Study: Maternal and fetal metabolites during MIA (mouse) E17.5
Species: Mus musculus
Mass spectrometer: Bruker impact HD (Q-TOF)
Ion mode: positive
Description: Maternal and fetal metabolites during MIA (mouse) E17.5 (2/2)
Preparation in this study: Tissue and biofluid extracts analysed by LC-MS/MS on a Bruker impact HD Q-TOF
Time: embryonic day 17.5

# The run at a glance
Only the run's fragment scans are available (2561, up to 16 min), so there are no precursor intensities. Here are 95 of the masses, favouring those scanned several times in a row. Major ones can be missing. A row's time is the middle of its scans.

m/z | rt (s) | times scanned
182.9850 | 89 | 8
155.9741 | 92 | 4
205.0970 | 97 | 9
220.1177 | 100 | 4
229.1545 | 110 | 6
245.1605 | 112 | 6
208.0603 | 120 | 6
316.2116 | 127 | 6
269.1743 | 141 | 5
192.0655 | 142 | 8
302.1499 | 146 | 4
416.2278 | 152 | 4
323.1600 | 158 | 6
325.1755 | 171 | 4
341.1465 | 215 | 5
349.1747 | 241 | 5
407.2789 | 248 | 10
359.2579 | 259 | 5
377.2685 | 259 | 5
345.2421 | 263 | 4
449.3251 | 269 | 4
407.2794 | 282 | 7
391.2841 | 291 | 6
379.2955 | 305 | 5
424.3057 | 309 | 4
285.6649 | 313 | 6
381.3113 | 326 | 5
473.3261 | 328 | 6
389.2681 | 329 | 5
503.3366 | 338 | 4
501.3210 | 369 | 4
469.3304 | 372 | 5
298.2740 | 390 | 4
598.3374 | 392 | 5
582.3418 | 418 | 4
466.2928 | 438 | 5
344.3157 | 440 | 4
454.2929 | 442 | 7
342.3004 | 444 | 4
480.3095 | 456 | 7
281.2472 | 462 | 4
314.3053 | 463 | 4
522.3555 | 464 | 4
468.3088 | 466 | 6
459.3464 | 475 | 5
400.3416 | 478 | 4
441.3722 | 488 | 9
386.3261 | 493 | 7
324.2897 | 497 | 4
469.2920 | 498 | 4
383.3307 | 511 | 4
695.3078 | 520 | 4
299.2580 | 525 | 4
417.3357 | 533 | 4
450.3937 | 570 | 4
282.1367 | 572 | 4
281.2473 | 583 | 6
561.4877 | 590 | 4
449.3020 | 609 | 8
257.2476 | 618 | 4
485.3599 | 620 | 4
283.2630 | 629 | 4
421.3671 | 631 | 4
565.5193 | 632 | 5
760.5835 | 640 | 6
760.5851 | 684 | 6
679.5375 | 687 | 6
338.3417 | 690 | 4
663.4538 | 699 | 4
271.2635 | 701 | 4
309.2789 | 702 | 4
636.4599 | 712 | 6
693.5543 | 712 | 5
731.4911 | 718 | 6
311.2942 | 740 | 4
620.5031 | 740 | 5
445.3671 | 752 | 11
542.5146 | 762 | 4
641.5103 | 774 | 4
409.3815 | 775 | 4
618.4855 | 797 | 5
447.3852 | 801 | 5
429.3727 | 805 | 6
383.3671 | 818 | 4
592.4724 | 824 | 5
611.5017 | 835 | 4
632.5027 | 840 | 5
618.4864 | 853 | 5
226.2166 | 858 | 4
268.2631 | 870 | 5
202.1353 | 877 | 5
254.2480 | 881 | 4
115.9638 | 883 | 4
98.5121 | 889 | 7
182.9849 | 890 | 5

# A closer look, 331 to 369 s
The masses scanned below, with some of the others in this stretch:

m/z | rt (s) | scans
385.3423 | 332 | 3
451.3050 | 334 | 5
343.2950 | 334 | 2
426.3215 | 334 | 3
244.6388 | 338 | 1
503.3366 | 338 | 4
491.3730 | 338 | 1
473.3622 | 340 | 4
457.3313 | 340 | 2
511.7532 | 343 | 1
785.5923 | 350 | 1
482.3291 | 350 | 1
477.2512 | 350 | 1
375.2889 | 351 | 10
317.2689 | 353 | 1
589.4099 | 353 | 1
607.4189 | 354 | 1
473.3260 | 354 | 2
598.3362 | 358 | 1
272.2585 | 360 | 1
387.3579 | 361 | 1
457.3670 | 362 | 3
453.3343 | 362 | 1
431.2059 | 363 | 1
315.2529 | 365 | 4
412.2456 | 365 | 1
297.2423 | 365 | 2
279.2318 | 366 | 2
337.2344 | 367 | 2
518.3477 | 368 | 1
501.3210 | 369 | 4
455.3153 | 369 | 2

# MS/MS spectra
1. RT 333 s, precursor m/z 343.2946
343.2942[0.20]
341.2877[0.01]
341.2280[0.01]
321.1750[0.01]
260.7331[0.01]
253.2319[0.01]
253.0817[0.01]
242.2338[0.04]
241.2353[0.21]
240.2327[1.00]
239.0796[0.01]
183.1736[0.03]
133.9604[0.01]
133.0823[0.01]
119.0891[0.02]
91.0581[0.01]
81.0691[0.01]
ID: Composition C19H39N2O3+; not identified further. Likely class: Carboxylic acids and derivatives.
Assigned peaks:
- 240.2327 C15H30NO+ loss of C4H9NO2

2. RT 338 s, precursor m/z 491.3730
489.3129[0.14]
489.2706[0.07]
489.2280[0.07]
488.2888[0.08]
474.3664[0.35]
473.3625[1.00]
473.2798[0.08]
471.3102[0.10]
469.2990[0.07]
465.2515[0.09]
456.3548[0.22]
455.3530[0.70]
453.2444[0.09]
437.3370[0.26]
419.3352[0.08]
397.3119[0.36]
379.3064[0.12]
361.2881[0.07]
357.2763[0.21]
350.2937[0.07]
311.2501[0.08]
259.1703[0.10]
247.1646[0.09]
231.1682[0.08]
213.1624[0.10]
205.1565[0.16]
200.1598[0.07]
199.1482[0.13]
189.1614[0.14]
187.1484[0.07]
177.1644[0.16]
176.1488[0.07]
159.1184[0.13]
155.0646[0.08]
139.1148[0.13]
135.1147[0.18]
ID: Composition C30H51O5+; not identified further.

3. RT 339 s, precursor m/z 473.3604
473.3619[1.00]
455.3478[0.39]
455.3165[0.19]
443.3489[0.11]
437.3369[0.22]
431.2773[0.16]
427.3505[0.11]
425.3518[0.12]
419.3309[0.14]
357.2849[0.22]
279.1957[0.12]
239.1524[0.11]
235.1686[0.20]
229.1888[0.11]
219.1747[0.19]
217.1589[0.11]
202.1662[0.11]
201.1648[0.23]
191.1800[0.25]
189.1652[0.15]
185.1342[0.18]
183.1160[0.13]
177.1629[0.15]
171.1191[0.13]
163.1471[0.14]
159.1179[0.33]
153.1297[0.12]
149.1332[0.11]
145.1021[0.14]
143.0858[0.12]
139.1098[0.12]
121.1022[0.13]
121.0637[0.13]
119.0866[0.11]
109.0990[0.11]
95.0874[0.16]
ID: Composition C30H49O4+; not identified further. This scan alone may not settle the call.

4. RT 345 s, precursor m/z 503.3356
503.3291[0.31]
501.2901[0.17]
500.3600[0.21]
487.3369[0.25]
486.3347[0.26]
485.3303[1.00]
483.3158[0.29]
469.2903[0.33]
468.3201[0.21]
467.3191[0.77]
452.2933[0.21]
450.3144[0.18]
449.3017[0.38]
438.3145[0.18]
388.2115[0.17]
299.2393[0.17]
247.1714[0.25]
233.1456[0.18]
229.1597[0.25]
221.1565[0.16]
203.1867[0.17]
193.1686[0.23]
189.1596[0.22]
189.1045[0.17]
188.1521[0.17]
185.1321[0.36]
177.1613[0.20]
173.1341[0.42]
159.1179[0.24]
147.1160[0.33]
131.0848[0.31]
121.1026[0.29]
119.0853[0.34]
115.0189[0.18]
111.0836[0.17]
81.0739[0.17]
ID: Tentative composition C30H47O6+.

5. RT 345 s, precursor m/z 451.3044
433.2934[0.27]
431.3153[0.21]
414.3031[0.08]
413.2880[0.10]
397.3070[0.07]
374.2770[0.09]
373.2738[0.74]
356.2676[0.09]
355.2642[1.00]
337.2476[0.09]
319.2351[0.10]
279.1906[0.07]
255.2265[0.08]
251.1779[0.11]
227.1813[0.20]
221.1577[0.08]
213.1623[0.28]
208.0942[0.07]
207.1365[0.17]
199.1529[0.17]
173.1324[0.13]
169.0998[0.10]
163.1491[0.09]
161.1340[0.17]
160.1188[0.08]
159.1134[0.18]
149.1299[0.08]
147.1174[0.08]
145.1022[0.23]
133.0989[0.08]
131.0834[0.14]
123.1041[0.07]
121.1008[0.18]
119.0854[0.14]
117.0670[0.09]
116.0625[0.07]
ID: Likely formula C26H42O6 ([M+H]+, ion C26H43O6+).

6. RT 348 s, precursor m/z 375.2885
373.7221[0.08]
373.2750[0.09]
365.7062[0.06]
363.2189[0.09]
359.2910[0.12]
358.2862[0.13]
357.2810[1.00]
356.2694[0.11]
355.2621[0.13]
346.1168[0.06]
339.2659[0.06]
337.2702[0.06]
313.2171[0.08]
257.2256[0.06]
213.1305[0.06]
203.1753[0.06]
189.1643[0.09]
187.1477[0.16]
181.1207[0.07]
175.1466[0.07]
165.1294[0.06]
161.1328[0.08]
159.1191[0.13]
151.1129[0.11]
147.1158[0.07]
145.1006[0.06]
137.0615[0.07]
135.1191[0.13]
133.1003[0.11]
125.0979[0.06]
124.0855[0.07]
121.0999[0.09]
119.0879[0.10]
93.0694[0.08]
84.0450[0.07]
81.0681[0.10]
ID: Composition C24H39O3+; not identified further.

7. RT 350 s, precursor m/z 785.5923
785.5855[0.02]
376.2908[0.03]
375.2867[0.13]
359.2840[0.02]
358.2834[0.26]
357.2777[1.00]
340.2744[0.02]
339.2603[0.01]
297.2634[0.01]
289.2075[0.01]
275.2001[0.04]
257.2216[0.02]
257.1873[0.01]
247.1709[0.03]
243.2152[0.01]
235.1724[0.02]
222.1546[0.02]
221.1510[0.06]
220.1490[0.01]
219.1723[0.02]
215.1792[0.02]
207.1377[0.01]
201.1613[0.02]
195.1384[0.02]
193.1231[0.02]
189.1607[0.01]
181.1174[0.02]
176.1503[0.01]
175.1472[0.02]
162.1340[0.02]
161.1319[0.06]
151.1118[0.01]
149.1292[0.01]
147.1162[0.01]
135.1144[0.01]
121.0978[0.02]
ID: Level 2: Hyodeoxycholic acid | C24H40O4 | [2M+H]+ | CC(CCC(=O)O)C1CCC2C3CC(O)C4CC(O)CCC4(C)C3CCC12C Could also be CC(CCC(=O)O)C1CCC2C3CCC4CC(O)CC(O)C4(C)C3CCC12C.
Assigned peaks:
- 147.1162 C11H15+
- 151.1118 C10H15O+
- 161.1319 C12H17+
- 175.1472 C13H19+
- 193.1231 C12H17O2+
- 195.1384 C12H19O2+
- 207.1377 C13H19O2+
- 215.1792 C16H23+
- 275.2001 C18H27O2+
- 357.2777 C24H37O2+
- 785.5855 C48H81O8+ (precursor)

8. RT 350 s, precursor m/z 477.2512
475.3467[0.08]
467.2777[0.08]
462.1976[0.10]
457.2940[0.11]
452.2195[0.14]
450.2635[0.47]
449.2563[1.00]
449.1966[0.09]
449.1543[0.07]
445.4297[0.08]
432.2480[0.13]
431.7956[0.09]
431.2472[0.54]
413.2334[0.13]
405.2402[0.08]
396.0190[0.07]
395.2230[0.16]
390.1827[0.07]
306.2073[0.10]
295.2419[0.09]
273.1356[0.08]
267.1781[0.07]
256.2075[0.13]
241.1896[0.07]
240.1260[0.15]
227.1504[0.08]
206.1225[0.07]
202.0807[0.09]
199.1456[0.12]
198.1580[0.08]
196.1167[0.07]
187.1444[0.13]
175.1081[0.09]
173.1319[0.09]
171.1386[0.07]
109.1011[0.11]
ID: Mass differences fit CO to 449.2563. Small ions: 173.1319 C13H17+, 109.1011 C8H13+.

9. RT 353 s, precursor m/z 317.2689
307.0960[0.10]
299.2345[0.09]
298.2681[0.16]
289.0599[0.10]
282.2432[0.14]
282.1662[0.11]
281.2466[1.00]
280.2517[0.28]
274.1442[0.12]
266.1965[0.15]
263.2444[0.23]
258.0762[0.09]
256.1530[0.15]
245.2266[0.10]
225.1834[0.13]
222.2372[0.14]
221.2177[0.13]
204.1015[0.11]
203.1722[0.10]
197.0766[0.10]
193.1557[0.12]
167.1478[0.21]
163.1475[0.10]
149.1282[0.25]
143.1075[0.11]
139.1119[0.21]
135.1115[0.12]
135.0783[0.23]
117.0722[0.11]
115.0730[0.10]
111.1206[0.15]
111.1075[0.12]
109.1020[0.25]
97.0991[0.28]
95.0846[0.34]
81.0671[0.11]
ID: Composition C18H37O4+; not identified further. Much of the strong signal is not assigned to this ion.

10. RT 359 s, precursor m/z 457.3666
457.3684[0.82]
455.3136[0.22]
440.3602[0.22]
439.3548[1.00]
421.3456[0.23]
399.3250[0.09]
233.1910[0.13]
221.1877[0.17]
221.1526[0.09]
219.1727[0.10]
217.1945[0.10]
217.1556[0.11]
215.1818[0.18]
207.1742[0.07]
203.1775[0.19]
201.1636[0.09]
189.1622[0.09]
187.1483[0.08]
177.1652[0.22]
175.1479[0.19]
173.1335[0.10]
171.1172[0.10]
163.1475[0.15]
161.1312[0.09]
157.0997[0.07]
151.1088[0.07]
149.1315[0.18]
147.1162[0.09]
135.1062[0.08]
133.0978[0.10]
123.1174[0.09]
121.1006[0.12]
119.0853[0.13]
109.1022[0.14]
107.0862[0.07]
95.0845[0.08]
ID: Composition C30H49O3+; not identified further. This scan alone may not settle the call.

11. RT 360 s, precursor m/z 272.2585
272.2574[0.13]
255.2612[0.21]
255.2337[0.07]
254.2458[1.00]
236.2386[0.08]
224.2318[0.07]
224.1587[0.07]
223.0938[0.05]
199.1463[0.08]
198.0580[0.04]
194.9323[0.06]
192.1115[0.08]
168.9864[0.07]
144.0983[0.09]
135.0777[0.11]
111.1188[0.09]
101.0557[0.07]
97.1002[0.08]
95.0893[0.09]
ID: Tentative composition C16H34NO2+.

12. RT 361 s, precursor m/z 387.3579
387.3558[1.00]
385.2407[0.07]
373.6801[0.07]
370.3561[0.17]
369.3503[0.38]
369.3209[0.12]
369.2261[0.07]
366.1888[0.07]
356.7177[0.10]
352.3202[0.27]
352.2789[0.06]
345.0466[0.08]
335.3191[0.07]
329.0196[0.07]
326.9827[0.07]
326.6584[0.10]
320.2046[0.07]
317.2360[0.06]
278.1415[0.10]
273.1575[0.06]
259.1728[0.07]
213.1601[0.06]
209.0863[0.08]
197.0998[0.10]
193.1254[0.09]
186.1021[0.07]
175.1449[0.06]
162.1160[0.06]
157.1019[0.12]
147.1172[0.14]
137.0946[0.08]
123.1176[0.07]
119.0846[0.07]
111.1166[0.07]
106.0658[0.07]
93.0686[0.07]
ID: Mass differences fit H2O + NH3 to 352.3202. Small ions: 147.1172 C11H15+, 111.1166 C8H15+.

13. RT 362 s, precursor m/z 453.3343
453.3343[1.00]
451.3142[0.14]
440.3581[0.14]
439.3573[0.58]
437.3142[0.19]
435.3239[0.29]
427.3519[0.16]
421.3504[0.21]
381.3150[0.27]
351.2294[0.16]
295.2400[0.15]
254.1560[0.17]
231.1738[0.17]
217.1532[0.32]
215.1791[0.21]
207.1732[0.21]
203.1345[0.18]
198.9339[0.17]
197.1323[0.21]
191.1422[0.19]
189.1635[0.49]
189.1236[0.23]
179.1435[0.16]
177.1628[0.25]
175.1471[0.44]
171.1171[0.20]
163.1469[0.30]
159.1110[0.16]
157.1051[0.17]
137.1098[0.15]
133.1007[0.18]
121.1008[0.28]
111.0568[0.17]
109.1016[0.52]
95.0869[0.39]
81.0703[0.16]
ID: Mass differences fit H2O to 435.3239. Small ions: 171.1171 C13H15+, 133.1007 C10H13+, 121.1008 C9H13+, 109.1016 C8H13+, 81.0703 C6H9+.

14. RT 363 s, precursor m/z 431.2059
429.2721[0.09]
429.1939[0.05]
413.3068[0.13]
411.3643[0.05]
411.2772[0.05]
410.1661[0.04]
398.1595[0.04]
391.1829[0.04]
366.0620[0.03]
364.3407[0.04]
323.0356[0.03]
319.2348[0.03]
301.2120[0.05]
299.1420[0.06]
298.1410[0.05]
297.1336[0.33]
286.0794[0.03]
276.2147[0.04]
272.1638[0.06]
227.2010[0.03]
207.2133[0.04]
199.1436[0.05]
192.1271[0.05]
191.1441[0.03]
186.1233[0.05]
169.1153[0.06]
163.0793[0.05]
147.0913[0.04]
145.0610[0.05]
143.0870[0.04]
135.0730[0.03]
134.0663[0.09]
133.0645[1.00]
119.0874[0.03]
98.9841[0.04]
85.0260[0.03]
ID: Tentative composition C24H31O7+.
Assigned peaks:
- 133.0645 C9H9O+
- 297.1336 C15H21O6+ loss of C9H10O
- 299.1420 C22H19O+

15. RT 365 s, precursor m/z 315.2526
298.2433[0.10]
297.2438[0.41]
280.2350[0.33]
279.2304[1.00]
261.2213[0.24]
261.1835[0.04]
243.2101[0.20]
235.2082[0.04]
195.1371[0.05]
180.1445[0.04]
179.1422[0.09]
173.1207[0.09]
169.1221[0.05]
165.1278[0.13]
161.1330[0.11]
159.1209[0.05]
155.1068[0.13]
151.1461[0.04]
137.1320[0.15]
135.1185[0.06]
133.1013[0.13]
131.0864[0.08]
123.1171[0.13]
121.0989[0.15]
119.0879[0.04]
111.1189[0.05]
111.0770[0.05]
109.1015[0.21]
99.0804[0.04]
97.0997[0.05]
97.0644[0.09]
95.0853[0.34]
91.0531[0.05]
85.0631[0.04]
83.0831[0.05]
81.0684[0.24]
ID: Composition C18H35O4+; not identified further.

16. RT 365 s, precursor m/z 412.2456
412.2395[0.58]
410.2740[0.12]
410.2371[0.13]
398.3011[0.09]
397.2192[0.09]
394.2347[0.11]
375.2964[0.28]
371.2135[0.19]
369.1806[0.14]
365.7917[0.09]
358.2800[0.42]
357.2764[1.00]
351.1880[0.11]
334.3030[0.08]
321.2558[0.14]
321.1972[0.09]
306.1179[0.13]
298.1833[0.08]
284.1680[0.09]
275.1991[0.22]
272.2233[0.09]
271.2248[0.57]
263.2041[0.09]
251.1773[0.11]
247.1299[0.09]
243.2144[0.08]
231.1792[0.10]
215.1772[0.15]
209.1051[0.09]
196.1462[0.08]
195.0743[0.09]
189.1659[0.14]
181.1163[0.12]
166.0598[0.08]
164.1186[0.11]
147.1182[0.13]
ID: LPE 13:0, C18H38NO7P, [M+H]+; lysophosphatidylethanolamine by its class-specific fragments.
Assigned peaks:
- 164.1186 C11H16O+•
- 251.1773 C12H28O3P+ loss of C6H11NO4
- 321.2558 C17H38O3P+ loss of CHNO4
- 394.2347 C18H37NO6P+ loss of H2O

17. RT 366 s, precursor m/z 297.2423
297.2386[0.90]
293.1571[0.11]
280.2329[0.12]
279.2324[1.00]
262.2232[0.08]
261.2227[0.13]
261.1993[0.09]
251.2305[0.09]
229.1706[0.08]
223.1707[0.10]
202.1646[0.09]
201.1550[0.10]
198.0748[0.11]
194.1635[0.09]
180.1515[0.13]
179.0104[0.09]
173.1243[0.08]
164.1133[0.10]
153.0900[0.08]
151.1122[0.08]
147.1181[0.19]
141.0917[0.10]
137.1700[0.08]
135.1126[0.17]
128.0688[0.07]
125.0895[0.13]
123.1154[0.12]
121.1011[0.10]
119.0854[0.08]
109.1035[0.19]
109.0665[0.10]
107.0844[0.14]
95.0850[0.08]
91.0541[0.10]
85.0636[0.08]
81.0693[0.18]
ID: Mass differences fit H2O to 279.2324. Candidate ion formulas, none certain: C18H33O3+ 0.77. Under C18H33O3+: fragment formulas: 279.2324 C18H31O2+, 153.0900 C9H13O2+, 151.1122 C10H15O+, 141.0917 C8H13O2+, 121.1011 C9H13+, 119.0854 C9H11+, 95.0850 C7H11+, 91.0541 C7H7+, 81.0693 C6H9+. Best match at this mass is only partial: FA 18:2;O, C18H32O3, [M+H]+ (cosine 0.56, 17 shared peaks).

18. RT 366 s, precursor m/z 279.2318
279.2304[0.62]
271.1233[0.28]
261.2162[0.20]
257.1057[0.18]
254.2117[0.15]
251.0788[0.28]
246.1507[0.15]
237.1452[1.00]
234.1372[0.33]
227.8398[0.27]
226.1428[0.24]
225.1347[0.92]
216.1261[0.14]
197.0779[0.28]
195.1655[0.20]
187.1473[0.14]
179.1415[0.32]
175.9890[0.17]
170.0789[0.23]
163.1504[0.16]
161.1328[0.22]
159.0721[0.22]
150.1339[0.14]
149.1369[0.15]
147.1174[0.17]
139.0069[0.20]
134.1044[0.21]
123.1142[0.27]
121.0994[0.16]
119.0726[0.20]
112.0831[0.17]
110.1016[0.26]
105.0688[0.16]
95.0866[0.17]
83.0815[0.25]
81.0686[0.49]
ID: Tentative composition C18H31O2+. Much of the strong signal is not assigned to this ion.

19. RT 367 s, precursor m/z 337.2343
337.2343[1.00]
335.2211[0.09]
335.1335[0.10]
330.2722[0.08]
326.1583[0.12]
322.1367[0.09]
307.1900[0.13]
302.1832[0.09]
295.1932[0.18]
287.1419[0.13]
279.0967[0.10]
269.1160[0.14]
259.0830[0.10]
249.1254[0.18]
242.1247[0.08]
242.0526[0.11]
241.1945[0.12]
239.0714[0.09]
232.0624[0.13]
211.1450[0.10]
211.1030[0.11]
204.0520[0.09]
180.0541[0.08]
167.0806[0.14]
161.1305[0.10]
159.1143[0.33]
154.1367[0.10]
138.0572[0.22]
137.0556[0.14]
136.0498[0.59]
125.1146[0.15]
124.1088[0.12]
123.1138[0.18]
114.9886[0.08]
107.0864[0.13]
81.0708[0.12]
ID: Composition C18H34NaO4+; not identified further. Another ion of the same compound would help confirm this.

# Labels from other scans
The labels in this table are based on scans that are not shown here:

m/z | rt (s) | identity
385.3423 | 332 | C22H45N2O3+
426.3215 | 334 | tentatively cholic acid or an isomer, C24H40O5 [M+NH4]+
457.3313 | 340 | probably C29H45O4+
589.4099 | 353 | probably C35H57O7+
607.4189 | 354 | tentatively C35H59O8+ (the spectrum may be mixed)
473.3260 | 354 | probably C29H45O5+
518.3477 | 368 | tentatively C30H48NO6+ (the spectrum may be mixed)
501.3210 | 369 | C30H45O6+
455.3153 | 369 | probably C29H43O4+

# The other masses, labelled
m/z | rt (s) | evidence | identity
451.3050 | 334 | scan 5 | probably C26H42O6 [M+H]+
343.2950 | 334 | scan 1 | C19H39N2O3+
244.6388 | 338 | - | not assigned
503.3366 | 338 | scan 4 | tentatively C30H47O6+
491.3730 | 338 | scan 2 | probably C30H51O5+
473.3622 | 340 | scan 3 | probably C30H49O4+
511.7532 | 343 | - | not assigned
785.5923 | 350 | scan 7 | putatively Hyodeoxycholic acid or an isomer, C24H40O4 [2M+H]+
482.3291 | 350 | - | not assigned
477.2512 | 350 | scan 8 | not assigned
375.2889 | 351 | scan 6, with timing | probably [M+H-H2O]+ of the molecule that gives 785.5923 (putatively Hyodeoxycholic acid or an isomer)
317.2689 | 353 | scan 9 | probably C18H37O4+ (the spectrum may be mixed)
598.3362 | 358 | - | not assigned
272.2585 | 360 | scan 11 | tentatively C16H34NO2+
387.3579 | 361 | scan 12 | not assigned
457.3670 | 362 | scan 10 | probably C30H49O3+
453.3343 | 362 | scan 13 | not assigned
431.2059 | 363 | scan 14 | tentatively C24H31O7+
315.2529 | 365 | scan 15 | probably C18H35O4+
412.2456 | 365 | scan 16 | LPE 13:0, C18H38NO7P [M+H]+
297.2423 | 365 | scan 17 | not assigned
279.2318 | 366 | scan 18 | tentatively C18H31O2+ (the spectrum may be mixed)
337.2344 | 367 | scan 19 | probably C18H34NaO4+

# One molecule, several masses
- At 350 s, 2 masses probably come from one molecule, putatively Hyodeoxycholic acid or an isomer (C24H40O4): 785.5923 [2M+H]+ and 375.2889 [M+H-H2O]+.